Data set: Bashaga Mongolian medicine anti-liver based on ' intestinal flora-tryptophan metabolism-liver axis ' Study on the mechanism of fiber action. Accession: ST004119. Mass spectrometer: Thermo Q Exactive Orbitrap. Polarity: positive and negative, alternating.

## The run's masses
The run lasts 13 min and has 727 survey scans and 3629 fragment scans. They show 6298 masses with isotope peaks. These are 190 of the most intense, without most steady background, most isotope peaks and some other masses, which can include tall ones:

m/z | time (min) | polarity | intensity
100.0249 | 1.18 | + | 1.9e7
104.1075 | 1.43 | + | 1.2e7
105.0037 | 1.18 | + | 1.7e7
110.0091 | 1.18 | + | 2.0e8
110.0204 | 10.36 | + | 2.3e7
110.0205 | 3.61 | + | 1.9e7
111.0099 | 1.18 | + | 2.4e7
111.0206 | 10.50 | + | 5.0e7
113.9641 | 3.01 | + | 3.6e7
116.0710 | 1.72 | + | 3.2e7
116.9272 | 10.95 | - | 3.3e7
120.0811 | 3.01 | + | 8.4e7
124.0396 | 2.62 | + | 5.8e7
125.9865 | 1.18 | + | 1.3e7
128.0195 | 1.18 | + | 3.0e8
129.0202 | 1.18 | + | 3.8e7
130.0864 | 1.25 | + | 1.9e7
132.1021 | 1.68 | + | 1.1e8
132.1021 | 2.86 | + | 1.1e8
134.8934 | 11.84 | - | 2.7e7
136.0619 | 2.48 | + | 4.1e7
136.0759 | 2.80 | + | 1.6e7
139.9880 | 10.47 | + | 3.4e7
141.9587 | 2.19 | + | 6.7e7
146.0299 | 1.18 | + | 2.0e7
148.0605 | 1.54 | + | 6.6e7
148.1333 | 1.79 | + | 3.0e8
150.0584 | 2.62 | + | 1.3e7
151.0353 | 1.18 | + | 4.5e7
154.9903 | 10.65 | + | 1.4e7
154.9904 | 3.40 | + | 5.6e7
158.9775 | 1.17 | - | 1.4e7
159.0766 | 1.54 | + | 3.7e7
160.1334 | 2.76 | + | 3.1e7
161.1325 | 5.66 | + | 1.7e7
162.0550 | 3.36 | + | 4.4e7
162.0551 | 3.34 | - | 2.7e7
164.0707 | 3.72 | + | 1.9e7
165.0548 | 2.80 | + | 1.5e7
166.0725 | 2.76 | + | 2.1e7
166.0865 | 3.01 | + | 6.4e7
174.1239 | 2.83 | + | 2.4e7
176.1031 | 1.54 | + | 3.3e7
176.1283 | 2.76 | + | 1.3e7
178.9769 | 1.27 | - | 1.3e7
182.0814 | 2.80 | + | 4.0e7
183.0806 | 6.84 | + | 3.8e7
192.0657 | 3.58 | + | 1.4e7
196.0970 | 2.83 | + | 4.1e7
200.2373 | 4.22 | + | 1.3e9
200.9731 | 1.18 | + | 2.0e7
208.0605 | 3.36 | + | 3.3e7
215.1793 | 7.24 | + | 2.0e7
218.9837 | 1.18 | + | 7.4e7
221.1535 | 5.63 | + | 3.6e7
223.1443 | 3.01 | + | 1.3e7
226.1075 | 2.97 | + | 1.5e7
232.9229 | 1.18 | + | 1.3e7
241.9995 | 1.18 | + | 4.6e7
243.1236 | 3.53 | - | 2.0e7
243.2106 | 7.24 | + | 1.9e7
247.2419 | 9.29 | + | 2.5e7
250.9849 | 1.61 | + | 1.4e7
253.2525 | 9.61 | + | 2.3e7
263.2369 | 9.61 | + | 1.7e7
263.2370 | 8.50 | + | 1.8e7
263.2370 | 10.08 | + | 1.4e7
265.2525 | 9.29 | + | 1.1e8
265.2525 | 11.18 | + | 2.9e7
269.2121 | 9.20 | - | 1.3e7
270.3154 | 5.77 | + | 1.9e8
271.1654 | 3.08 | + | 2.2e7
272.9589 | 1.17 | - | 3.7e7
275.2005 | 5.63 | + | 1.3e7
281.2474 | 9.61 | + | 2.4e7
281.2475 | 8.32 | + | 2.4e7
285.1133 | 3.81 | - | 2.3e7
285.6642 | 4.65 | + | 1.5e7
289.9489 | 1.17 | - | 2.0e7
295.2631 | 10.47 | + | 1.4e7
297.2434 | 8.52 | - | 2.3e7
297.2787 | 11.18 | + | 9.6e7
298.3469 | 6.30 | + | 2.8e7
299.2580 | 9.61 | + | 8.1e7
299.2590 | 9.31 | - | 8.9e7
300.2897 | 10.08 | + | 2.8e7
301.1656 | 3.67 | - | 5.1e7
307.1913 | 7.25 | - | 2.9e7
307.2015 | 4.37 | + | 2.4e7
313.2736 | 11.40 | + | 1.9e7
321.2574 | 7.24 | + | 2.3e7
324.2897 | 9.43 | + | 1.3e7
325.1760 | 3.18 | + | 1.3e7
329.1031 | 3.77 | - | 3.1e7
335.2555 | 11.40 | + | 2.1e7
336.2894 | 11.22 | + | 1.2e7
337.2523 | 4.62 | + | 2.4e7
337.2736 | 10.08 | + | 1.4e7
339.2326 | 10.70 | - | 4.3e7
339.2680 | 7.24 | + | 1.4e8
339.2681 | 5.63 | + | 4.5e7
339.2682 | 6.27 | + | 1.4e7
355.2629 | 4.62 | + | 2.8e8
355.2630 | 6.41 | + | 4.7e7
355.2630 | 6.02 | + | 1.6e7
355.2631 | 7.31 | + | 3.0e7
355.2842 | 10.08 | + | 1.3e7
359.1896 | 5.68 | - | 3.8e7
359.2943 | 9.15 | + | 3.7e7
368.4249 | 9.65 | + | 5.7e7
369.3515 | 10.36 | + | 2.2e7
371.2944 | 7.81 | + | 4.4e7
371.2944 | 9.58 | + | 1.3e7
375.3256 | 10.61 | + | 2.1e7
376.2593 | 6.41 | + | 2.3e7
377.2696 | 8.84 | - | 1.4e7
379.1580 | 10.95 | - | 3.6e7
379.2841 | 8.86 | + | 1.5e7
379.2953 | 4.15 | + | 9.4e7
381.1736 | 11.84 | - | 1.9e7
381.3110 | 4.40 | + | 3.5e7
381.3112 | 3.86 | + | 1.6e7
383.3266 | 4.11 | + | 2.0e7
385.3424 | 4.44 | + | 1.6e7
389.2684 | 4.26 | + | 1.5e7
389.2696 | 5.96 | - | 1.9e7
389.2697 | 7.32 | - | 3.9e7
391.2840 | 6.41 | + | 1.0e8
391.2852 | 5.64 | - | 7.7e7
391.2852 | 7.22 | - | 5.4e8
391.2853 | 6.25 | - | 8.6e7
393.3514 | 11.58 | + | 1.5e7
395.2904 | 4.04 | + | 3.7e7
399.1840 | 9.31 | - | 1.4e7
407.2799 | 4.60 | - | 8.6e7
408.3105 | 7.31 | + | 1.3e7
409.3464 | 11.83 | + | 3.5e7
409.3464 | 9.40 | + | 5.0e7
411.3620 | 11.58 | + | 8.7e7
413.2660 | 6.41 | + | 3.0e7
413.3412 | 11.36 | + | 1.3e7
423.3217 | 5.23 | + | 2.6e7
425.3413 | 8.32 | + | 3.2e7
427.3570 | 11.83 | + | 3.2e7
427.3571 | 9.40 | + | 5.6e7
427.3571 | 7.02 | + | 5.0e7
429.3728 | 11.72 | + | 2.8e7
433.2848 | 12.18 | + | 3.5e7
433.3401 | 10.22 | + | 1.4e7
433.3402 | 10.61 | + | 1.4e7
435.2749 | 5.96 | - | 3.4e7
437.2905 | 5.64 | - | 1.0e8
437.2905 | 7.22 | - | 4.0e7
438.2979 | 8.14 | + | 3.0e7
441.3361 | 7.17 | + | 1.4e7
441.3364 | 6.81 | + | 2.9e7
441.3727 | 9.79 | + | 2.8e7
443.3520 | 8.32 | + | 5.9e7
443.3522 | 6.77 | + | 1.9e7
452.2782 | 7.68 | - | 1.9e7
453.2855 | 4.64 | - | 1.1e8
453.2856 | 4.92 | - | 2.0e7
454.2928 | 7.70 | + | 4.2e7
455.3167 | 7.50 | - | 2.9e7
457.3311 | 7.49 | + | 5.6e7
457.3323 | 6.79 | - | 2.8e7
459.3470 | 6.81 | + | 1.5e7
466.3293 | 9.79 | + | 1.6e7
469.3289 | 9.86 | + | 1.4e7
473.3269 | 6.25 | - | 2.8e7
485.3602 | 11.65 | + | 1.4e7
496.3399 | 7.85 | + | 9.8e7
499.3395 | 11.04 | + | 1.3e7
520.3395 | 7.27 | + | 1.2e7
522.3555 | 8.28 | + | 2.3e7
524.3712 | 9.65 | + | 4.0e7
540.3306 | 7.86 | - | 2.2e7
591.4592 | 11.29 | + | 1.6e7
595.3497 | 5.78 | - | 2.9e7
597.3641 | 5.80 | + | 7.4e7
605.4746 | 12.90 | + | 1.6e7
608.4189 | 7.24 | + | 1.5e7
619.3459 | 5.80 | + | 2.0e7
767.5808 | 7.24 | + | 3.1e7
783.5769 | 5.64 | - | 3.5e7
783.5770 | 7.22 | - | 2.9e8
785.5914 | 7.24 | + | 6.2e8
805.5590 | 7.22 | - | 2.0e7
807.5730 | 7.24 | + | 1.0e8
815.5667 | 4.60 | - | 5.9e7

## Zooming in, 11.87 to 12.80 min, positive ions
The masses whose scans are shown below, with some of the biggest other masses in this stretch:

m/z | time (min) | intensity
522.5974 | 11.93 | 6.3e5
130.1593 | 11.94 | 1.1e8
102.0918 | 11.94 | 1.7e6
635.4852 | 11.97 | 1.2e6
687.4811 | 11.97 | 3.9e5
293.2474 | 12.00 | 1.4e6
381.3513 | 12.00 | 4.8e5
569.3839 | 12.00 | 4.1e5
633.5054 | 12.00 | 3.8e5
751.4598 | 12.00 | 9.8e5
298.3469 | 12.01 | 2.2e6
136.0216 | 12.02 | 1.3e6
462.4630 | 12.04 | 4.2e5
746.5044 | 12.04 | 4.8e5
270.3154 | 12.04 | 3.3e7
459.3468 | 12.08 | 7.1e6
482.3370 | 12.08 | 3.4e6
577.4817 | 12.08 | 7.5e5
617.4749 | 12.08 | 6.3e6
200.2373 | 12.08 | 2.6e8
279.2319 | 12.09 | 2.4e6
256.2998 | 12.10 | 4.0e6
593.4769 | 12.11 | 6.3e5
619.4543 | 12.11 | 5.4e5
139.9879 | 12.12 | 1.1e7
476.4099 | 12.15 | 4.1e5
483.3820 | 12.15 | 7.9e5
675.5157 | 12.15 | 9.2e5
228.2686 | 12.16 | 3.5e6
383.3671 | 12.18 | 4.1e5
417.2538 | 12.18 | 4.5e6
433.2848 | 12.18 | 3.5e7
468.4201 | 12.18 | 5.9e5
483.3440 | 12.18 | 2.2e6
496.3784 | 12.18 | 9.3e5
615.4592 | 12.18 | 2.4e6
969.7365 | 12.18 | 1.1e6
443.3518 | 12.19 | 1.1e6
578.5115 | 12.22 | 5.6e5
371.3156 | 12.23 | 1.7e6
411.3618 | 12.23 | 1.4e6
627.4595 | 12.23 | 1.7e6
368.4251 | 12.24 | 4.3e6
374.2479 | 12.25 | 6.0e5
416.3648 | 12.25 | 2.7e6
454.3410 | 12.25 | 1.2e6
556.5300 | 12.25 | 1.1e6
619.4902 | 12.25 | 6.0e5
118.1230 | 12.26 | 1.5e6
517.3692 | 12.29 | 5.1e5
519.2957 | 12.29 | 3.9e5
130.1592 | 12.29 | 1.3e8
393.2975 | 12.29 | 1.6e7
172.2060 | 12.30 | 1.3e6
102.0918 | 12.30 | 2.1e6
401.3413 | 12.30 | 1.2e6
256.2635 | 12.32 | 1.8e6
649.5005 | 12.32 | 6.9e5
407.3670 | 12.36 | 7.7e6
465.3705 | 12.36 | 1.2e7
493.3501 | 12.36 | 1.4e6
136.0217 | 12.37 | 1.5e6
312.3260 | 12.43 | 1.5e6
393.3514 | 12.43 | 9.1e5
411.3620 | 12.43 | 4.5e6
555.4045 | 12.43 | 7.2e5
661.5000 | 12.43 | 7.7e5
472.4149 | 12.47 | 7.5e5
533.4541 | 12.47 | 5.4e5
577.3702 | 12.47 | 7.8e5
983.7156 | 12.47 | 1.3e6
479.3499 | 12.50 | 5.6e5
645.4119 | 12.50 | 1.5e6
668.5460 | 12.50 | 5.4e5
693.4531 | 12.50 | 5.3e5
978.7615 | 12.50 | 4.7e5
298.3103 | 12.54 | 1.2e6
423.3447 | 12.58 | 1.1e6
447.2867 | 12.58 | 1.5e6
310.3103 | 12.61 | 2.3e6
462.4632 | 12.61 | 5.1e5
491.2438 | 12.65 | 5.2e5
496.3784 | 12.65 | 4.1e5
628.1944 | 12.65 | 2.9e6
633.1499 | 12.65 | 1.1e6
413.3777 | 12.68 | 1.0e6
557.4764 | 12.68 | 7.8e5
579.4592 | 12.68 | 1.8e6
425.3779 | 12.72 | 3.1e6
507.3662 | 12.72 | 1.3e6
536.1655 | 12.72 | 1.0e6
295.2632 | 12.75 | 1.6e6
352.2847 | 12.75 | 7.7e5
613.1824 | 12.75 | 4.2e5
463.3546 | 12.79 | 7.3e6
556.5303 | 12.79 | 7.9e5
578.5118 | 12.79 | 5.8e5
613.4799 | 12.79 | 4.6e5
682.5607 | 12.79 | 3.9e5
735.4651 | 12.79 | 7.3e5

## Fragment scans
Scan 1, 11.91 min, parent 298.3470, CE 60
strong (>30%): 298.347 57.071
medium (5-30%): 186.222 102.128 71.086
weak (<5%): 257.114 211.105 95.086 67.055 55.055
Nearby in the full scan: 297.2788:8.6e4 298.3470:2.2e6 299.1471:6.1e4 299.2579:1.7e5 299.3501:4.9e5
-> The ion is C20H44N+. Likely class: Organonitrogen compounds.
Peak formulas, by exact mass: 55.055 C4H7+; 57.071 C4H9+; 71.086 C5H11+; 102.128 C6H16N+; 186.222 C12H28N+; 298.347 C20H44N+ (precursor)

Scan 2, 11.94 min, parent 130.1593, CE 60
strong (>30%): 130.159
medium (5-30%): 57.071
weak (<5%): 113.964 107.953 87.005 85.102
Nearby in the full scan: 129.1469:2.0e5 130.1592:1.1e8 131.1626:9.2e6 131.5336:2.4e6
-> The ion is C8H20N+. Likely class: Organonitrogen compounds.
Peak formulas, by exact mass: 57.071 C4H9+ (C4H11N lost); 85.102 C6H13+ (C2H7N lost); 130.159 C8H20N+ (precursor)

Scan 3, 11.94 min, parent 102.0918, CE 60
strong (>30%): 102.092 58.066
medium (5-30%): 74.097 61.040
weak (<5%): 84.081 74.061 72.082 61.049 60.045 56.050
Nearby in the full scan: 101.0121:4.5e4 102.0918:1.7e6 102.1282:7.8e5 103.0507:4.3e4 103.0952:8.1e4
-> The ion is C5H12NO+.
Peak formulas, by exact mass: 56.050 C3H6N+ (C2H6O lost); 58.066 C3H8N+ (C2H4O lost); 72.082 C4H10N+ (CH2O lost); 74.097 C4H12N+ (CO lost); 102.092 C5H12NO+ (precursor)

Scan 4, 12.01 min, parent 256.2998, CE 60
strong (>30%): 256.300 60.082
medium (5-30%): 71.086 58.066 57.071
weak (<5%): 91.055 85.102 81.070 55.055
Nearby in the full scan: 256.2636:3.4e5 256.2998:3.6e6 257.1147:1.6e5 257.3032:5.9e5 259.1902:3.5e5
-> [M]+ of C17H38N: Trimethyltetradecylammonium, CCCCCCCCCCCCCC[N+](C)(C)C, or an isomer much like it. Likely class: Organonitrogen compounds.
Peak formulas, by exact mass: 57.071 C4H9+; 58.066 C3H8N+; 60.082 C3H10N+; 71.086 C5H11+; 256.300 C17H38N+ (precursor)

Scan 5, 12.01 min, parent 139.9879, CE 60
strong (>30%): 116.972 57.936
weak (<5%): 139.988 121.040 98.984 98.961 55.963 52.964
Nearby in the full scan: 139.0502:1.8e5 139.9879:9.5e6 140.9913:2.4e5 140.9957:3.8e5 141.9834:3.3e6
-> Reads as inorganic or metal-containing ion.

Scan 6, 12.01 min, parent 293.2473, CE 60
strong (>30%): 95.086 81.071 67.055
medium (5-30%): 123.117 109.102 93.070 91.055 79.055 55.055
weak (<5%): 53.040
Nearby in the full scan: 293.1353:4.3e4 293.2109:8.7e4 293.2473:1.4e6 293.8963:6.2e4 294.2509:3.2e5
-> The ion is C19H33O2+. Likely class: Fatty Acyls.
Peak formulas, by exact mass: 53.040 C4H5+; 55.055 C4H7+; 67.055 C5H7+; 79.055 C6H7+; 81.071 C6H9+; 91.055 C7H7+; 93.070 C7H9+; 95.086 C7H11+; 109.102 C8H13+; 123.117 C9H15+

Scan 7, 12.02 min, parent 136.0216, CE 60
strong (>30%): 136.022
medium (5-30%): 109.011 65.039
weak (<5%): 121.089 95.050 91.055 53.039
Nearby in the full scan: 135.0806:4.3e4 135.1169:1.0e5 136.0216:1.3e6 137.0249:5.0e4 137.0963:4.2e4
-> The ion is C7H6NS+. Likely class: Benzothiazoles.
Peak formulas, by exact mass: 65.039 C5H5+ (C2HNS lost); 109.011 C6H5S+ (HCN lost); 136.022 C7H6NS+ (precursor)

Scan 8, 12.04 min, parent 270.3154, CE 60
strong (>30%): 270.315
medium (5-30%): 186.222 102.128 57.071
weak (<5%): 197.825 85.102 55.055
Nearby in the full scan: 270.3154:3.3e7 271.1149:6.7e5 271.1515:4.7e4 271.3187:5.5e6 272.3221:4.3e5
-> The ion is C18H40N+. Likely class: Organonitrogen compounds.
Peak formulas, by exact mass: 55.055 C4H7+; 57.071 C4H9+; 85.102 C6H13+; 102.128 C6H16N+; 186.222 C12H28N+ (C6H12 lost); 270.315 C18H40N+ (precursor)

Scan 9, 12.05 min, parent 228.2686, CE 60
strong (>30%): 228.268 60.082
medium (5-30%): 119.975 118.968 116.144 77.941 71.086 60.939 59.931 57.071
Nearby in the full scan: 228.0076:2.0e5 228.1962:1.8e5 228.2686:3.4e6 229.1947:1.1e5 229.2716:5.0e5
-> Best ion formula, uncertain: C15H34N+. Likely class: Organonitrogen compounds.
Peak formulas, by exact mass: 57.071 C4H9+; 60.082 C3H10N+; 71.086 C5H11+; 116.144 C7H18N+; 228.268 C15H34N+ (precursor)

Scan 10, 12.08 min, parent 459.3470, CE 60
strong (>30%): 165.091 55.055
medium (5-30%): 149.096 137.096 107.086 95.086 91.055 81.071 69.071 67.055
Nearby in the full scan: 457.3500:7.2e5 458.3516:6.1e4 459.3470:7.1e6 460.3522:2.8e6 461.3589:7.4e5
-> The ion is C29H47O4+.
Peak formulas, by exact mass: 55.055 C4H7+; 67.055 C5H7+; 69.071 C5H9+; 81.071 C6H9+; 91.055 C7H7+; 95.086 C7H11+; 107.086 C8H11+; 137.096 C9H13O+; 149.096 C10H13O+; 165.091 C10H13O2+

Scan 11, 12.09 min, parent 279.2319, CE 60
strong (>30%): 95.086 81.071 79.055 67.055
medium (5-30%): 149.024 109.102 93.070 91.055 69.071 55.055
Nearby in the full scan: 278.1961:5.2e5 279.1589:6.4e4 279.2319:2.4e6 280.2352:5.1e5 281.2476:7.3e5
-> The ion is C18H31O2+. Likely class: Fatty Acyls.
Peak formulas, by exact mass: 55.055 C4H7+; 67.055 C5H7+; 69.071 C5H9+; 79.055 C6H7+; 81.071 C6H9+; 91.055 C7H7+; 93.070 C7H9+; 95.086 C7H11+; 109.102 C8H13+

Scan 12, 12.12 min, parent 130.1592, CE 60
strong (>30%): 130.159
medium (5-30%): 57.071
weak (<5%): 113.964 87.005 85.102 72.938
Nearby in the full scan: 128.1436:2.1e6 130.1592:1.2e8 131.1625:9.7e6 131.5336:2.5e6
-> The ion is C8H20N+. Likely class: Organonitrogen compounds.
Peak formulas, by exact mass: 57.071 C4H9+ (C4H11N lost); 85.102 C6H13+ (C2H7N lost); 130.159 C8H20N+ (precursor)

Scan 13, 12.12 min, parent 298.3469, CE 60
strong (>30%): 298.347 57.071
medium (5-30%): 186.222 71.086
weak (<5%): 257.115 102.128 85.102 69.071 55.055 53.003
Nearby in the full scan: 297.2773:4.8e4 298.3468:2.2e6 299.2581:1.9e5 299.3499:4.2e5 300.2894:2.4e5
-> The ion is C20H44N+. Likely class: Organonitrogen compounds.
Peak formulas, by exact mass: 55.055 C4H7+; 57.071 C4H9+; 69.071 C5H9+; 71.086 C5H11+; 85.102 C6H13+; 102.128 C6H16N+; 186.222 C12H28N+; 298.347 C20H44N+ (precursor)

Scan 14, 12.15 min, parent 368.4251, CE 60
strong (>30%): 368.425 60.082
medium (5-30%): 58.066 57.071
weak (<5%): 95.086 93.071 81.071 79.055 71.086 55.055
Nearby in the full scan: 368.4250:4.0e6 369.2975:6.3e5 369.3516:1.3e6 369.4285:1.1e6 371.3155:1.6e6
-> C25H54N+; most likely C25H54N as [M]+. No structure assigned. Likely class: Organonitrogen compounds.
Structure candidates for C25H54N [M]+, most likely first: docosyl(trimethyl)azanium, CCCCCCCCCCCCCCCCCCCCCC[N+](C)(C)C (54%); not listed (46%)
Peak formulas, by exact mass: 55.055 C4H7+; 57.071 C4H9+; 58.066 C3H8N+; 60.082 C3H10N+; 71.086 C5H11+; 368.425 C25H54N+ (precursor)

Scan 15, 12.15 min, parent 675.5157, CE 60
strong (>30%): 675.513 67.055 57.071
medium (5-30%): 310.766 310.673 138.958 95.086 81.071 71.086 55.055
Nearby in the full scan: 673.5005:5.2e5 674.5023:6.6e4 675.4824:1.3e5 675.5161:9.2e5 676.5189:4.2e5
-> Small ions: 95.086 C7H11+, 81.071 C6H9+, 71.086 C5H11+, 67.055 C5H7+. No confident formula. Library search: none.

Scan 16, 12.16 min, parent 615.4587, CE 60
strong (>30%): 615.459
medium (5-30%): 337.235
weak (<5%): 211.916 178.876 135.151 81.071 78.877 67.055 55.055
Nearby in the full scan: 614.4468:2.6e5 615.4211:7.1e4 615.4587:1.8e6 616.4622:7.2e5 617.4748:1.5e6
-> Small ions: 81.071 C6H9+. Formula candidates: C33H63N2O8+, score 0.08. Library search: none.

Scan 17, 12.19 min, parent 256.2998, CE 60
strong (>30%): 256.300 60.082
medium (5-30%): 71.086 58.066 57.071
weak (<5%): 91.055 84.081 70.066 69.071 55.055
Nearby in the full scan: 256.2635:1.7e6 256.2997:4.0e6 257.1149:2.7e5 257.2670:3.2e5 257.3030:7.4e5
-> [M]+ of C17H38N: Trimethyltetradecylammonium, CCCCCCCCCCCCCC[N+](C)(C)C, or an isomer much like it. Likely class: Organonitrogen compounds.
Peak formulas, by exact mass: 55.055 C4H7+; 57.071 C4H9+; 58.066 C3H8N+; 60.082 C3H10N+; 71.086 C5H11+; 256.300 C17H38N+ (precursor)

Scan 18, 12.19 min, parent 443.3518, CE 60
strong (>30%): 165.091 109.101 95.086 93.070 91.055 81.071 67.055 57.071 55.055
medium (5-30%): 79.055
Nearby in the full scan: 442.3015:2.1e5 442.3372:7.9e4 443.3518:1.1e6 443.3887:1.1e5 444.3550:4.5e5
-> The ion is C29H47O3+. Likely class: Prenol lipids.
Structure candidates, most likely first: 13'-carboxy-alpha-tocopherol, Cc1c(C)c2c(c(C)c1O)CCC(C)(CCCC(C)CCCC(C)CCCC(C)C(=O)O)O2 as [M+H-H2O]+ (17%); CC(C)=CCCC(C)=CCCC(C)=CCCC(C)(O)CCc1c(C)c(O)c(C)c(C)c1O as [M+H]+ (6%); CC(C=O)=CCCC(C)CCCC(C)CCCC1(C)CCc2c(C)c(O)c(C)c(C)c2O1 as [M+H]+ (in silico) (4%); not listed (73%)
Peak formulas, by exact mass: 55.055 C4H7+; 57.071 C4H9+; 67.055 C5H7+; 79.055 C6H7+; 81.071 C6H9+; 91.055 C7H7+; 93.070 C7H9+; 95.086 C7H11+; 109.101 C8H13+; 165.091 C10H13O2+

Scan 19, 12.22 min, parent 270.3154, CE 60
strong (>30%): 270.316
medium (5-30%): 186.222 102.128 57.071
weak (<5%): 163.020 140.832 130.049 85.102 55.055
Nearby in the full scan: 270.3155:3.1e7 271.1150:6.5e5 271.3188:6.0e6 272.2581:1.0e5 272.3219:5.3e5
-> The ion is C18H40N+. Likely class: Organonitrogen compounds.
Peak formulas, by exact mass: 57.071 C4H9+; 85.102 C6H13+; 102.128 C6H16N+; 186.222 C12H28N+ (C6H12 lost); 270.316 C18H40N+ (precursor)

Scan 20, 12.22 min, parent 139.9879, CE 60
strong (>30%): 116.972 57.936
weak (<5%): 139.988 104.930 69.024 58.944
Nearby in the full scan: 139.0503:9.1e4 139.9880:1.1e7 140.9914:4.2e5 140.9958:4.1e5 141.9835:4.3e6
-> Reads as inorganic or metal-containing ion.

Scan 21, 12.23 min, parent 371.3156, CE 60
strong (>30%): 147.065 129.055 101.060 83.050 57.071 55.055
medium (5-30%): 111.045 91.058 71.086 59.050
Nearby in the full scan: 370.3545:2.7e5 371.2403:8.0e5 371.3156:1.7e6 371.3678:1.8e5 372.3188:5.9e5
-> Likely Di(2-ethylhexyl) adipate, CCCCC(CC)COC(=O)CCCCC(=O)OCC(CC)CCCC or a close isomer (C22H42O4, [M+H]+). Likely class: Fatty Acyls.
Structure candidates for C22H42O4 [M+H]+, most likely first: Di(2-ethylhexyl) adipate, CCCCC(CC)COC(=O)CCCCC(=O)OCC(CC)CCCC (42%); not listed (58%)
Peak formulas, by exact mass: 55.055 C4H7+; 57.071 C4H9+; 59.050 C3H7O+; 71.086 C5H11+; 83.050 C5H7O+; 101.060 C5H9O2+; 111.045 C6H7O2+; 129.055 C6H9O3+; 147.065 C6H11O4+

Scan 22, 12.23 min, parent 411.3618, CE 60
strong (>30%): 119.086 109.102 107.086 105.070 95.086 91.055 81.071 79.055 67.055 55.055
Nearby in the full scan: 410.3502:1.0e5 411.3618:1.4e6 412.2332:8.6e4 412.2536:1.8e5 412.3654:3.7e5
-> The ion is C29H47O+.
Peak formulas, by exact mass: 55.055 C4H7+; 67.055 C5H7+; 79.055 C6H7+; 81.071 C6H9+; 91.055 C7H7+; 95.086 C7H11+; 105.070 C8H9+; 107.086 C8H11+; 109.102 C8H13+; 119.086 C9H11+

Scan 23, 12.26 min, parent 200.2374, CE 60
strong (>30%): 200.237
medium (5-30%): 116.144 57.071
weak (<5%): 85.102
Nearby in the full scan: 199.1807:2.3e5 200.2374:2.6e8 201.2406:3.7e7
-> The ion is C13H30N+. Likely class: Organonitrogen compounds.
Peak formulas, by exact mass: 57.071 C4H9+; 116.144 C7H18N+ (C6H12 lost); 200.237 C13H30N+ (precursor)

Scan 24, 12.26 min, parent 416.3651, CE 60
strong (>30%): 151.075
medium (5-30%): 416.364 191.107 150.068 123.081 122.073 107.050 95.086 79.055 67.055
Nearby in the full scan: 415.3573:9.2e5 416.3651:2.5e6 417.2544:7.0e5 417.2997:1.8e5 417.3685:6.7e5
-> Small ions: 123.081 C8H11O+, 107.050 C7H7O+, 95.086 C7H11+, 79.055 C6H7+. No confident formula. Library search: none.

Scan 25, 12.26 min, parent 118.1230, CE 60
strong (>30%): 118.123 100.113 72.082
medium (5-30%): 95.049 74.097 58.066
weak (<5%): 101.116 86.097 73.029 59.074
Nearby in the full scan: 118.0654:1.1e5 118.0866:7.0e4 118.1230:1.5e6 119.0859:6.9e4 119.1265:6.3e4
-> N,N-Diethylethanolamine, CCN(CC)CCO; C6H15NO, [M+H]+. No standard was run. Likely class: Organonitrogen compounds.
Structure candidates for C6H15NO [M+H]+, most likely first: N,N-Diethylethanolamine, CCN(CC)CCO (96%); not listed (4%)
Peak formulas, by exact mass: 58.066 C3H8N+ (C3H8O lost); 72.082 C4H10N+ (C2H6O lost); 74.097 C4H12N+ (C2H4O lost); 86.097 C5H12N+ (CH4O lost); 100.113 C6H14N+ (H2O lost); 118.123 C6H16NO+ (precursor)

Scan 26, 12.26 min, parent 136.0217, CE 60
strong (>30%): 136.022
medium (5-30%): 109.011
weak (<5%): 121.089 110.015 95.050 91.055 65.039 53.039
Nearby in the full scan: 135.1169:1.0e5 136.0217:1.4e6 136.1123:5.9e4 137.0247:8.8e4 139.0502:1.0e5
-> The ion is C7H6NS+. Likely class: Benzothiazoles.
Peak formulas, by exact mass: 65.039 C5H5+ (C2HNS lost); 109.011 C6H5S+ (HCN lost); 136.022 C7H6NS+ (precursor)

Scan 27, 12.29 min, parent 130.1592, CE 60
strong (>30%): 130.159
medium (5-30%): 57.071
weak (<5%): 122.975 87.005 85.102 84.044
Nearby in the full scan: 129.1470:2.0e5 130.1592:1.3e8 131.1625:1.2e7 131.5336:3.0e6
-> The ion is C8H20N+. Likely class: Organonitrogen compounds.
Peak formulas, by exact mass: 57.071 C4H9+ (C4H11N lost); 85.102 C6H13+ (C2H7N lost); 130.159 C8H20N+ (precursor)

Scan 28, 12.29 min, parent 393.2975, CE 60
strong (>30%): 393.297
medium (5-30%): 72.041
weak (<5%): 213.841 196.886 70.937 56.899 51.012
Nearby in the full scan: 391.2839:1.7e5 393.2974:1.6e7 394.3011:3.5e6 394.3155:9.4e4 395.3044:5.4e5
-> The ion is C22H42NaO4+. A better scan would help confirm this.

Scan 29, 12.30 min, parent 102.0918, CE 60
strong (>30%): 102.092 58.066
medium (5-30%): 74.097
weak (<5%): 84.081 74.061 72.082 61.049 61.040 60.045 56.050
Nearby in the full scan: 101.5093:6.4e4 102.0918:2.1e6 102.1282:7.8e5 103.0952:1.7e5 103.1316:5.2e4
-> Mass differences fit CO to 74.097. Small ions: 74.097 C4H12N+, 72.082 C4H10N+. No confident formula. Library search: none.

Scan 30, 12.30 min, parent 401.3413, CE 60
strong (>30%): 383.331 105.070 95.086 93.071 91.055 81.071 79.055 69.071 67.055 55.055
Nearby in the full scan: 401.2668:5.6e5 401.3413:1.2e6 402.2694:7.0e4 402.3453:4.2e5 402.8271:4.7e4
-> The ion is C27H45O2+. Likely class: Steroids and steroid derivatives.
Structure candidates for C27H44O2 [M+H]+, most likely first: alfacalcidol, C=C1C(=CC=C2CCCC3(C)C2CCC3C(C)CCCC(C)C)CC(O)CC1O (20%); Calcidiol, C=C1CCC(O)CC1=CC=C1CCCC2(C)C1CCC2C(C)CCCC(C)(C)O (9%); C=C1C(=CC=C2CCCC3(C)C2CCC3C(C)CCCC(C)(C)O)CCCC1O (6%); C=C1CC(O)C(O)CC1=CC=C1CCCC2(C)C1CCC2C(C)CCCC(C)C (6%); not listed (59%)
Peak formulas, by exact mass: 55.055 C4H7+; 67.055 C5H7+; 69.071 C5H9+; 79.055 C6H7+; 81.071 C6H9+; 91.055 C7H7+; 93.071 C7H9+; 95.086 C7H11+; 105.070 C8H9+

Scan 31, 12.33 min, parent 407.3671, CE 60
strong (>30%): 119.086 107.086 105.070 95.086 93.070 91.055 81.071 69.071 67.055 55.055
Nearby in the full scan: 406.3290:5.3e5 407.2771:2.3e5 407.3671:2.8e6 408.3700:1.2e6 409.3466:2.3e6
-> The ion is C30H47+.
Peak formulas, by exact mass: 55.055 C4H7+; 67.055 C5H7+; 69.071 C5H9+; 81.071 C6H9+; 91.055 C7H7+; 93.070 C7H9+; 95.086 C7H11+; 105.070 C8H9+; 107.086 C8H11+; 119.086 C9H11+

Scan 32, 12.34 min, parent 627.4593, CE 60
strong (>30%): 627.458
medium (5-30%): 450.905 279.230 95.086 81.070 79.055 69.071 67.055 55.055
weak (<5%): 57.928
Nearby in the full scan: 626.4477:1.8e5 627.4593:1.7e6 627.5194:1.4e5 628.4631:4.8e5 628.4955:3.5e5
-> Small ions: 95.086 C7H11+, 81.070 C6H9+, 79.055 C6H7+, 69.071 C5H9+. No confident formula. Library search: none.

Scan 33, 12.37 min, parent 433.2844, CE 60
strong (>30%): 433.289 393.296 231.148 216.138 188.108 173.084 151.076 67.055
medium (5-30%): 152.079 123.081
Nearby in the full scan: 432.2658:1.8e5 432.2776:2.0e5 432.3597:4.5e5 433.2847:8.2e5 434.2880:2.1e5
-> Likely CCOc1ccc2c(c1)C(C)=CC(C)(C)N2c1cc(OCC)cc2c1NC(C)(C)C=C2C (C28H36N2O2, [M+H]+). Likely class: Quinolines and derivatives. A better scan would help confirm this.
Structure candidates for C28H36N2O2 [M+H]+, most likely first: CCOc1ccc2c(c1)C(C)=CC(C)(C)N2c1cc(OCC)cc2c1NC(C)(C)C=C2C (75%); not listed (25%)
Peak formulas, by exact mass: 67.055 C5H7+; 123.081 C8H11O+; 151.076 C9H11O2+; 173.084 C11H11NO+•; 188.108 C12H14NO+; 433.289 C28H37N2O2+ (precursor)

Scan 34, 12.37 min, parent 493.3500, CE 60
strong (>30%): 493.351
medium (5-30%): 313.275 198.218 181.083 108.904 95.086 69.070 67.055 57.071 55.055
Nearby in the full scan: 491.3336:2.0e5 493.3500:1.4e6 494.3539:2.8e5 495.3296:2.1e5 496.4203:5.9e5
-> Best ion formula, uncertain: C27H50NaO6+. A better scan would help confirm this.
Peak formulas, by exact mass: 55.055 C4H7+; 57.071 C4H9+; 67.055 C5H7+; 69.070 C5H9+; 95.086 C7H11+; 181.083 C8H14NaO3+; 313.275 C19H37O3+; 493.351 C27H50NaO6+ (precursor)

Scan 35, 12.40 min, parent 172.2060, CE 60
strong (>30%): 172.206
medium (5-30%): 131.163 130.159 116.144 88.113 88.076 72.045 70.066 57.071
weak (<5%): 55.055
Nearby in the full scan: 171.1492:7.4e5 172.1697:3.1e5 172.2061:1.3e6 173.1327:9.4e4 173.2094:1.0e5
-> C11H26N+; most likely C11H25N as [M+H]+. No structure assigned. Likely class: Organonitrogen compounds.
Structure candidates for C11H25N [M+H]+, most likely first: Iproheptine, CC(C)CCCC(C)NC(C)C (40%); 3-methyl-N-pentan-2-ylpentan-2-amine, CCCC(C)NC(C)C(C)CC (5%); undecan-1-amine, CCCCCCCCCCCN (3%); not listed (52%)
Peak formulas, by exact mass: 55.055 C4H7+; 57.071 C4H9+; 88.113 C5H14N+ (C6H12 lost); 116.144 C7H18N+ (C4H8 lost); 130.159 C8H20N+ (C3H6 lost); 172.206 C11H26N+ (precursor)

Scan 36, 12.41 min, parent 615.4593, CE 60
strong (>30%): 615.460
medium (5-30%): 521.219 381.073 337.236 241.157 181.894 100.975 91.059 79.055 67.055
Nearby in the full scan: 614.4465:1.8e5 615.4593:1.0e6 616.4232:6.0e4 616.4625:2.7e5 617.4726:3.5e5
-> Best ion formula, uncertain: C36H64NaO6+.

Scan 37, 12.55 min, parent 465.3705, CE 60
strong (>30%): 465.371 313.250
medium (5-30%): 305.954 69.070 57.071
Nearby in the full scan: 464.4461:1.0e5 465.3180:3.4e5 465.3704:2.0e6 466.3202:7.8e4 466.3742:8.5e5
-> Best ion formula, uncertain: C30H50NaO2+.

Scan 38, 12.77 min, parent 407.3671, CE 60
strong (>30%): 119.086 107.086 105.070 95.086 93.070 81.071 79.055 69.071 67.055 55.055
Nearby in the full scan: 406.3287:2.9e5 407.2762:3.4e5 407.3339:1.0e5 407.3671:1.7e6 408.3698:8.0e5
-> The ion is C30H47+.
Peak formulas, by exact mass: 55.055 C4H7+; 67.055 C5H7+; 69.071 C5H9+; 79.055 C6H7+; 81.071 C6H9+; 93.070 C7H9+; 95.086 C7H11+; 105.070 C8H9+; 107.086 C8H11+; 119.086 C9H11+

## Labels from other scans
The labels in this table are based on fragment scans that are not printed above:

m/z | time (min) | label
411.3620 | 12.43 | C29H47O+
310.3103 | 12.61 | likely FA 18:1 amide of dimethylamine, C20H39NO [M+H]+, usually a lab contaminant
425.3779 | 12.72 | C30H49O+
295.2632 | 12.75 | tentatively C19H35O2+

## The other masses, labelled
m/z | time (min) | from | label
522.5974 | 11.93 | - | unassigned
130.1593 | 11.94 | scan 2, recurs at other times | C8H20N+ (perhaps background, or a peak's tail)
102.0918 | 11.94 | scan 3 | C5H12NO+
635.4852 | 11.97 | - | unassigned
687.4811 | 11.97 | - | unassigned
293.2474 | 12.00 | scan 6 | C19H33O2+
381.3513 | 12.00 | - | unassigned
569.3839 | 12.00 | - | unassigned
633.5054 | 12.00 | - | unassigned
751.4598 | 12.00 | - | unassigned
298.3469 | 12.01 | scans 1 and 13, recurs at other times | C20H44N+ (perhaps background, or a peak's tail)
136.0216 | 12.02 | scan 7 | C7H6NS+
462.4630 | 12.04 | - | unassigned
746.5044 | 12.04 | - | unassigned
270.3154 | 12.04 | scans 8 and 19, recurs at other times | C18H40N+ (perhaps background, or a peak's tail)
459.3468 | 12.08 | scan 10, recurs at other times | C29H47O4+ (perhaps background, or a peak's tail)
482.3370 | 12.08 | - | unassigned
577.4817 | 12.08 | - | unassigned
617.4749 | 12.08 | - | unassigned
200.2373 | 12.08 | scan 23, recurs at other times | C13H30N+ (perhaps background, or a peak's tail)
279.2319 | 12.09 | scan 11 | C18H31O2+
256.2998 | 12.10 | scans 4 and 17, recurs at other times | Trimethyltetradecylammonium or an isomer, C17H38N [M]+, usually a lab contaminant (perhaps background, or a peak's tail)
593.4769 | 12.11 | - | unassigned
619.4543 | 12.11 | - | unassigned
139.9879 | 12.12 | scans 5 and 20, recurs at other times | probably an inorganic or metal-containing ion (perhaps background, or a peak's tail)
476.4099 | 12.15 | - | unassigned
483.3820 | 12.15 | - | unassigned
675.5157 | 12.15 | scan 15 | unassigned
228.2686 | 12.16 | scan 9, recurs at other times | tentatively C15H34N+ (perhaps background, or a peak's tail)
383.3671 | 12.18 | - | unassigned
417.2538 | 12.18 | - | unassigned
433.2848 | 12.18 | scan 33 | likely CCOc1ccc2c(c1)C(C)=CC(C)(C)N2c1cc(OCC)cc2c1NC(C)(C)C=C2C, C28H36N2O2 [M+H]+, usually a lab contaminant
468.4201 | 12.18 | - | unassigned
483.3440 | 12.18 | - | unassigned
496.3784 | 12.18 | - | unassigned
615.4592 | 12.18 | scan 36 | tentatively C36H64NaO6+
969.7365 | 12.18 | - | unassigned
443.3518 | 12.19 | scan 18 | C29H47O3+
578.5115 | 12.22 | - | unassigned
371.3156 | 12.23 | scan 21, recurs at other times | likely Di(2-ethylhexyl) adipate or an isomer, C22H42O4 [M+H]+, usually a lab contaminant (perhaps background, or a peak's tail)
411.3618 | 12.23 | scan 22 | C29H47O+
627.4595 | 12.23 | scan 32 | unassigned
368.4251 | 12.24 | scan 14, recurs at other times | probably C25H54N [M]+ (perhaps background, or a peak's tail)
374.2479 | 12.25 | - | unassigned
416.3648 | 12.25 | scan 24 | unassigned
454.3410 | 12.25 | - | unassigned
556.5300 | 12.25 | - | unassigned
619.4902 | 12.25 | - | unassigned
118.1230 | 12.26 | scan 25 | N,N-Diethylethanolamine, C6H15NO [M+H]+, usually a lab contaminant
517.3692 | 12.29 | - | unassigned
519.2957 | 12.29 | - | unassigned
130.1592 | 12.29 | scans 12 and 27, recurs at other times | C8H20N+ (perhaps background, or a peak's tail)
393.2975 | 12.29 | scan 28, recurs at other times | probably C22H42NaO4+ (perhaps background, or a peak's tail)
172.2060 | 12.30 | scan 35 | probably C11H25N [M+H]+
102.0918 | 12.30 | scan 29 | unassigned
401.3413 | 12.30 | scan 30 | C27H45O2+
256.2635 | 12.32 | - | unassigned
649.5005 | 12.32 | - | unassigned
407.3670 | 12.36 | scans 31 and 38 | C30H47+
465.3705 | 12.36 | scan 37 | tentatively C30H50NaO2+
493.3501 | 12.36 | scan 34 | tentatively C27H50NaO6+
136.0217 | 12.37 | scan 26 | C7H6NS+
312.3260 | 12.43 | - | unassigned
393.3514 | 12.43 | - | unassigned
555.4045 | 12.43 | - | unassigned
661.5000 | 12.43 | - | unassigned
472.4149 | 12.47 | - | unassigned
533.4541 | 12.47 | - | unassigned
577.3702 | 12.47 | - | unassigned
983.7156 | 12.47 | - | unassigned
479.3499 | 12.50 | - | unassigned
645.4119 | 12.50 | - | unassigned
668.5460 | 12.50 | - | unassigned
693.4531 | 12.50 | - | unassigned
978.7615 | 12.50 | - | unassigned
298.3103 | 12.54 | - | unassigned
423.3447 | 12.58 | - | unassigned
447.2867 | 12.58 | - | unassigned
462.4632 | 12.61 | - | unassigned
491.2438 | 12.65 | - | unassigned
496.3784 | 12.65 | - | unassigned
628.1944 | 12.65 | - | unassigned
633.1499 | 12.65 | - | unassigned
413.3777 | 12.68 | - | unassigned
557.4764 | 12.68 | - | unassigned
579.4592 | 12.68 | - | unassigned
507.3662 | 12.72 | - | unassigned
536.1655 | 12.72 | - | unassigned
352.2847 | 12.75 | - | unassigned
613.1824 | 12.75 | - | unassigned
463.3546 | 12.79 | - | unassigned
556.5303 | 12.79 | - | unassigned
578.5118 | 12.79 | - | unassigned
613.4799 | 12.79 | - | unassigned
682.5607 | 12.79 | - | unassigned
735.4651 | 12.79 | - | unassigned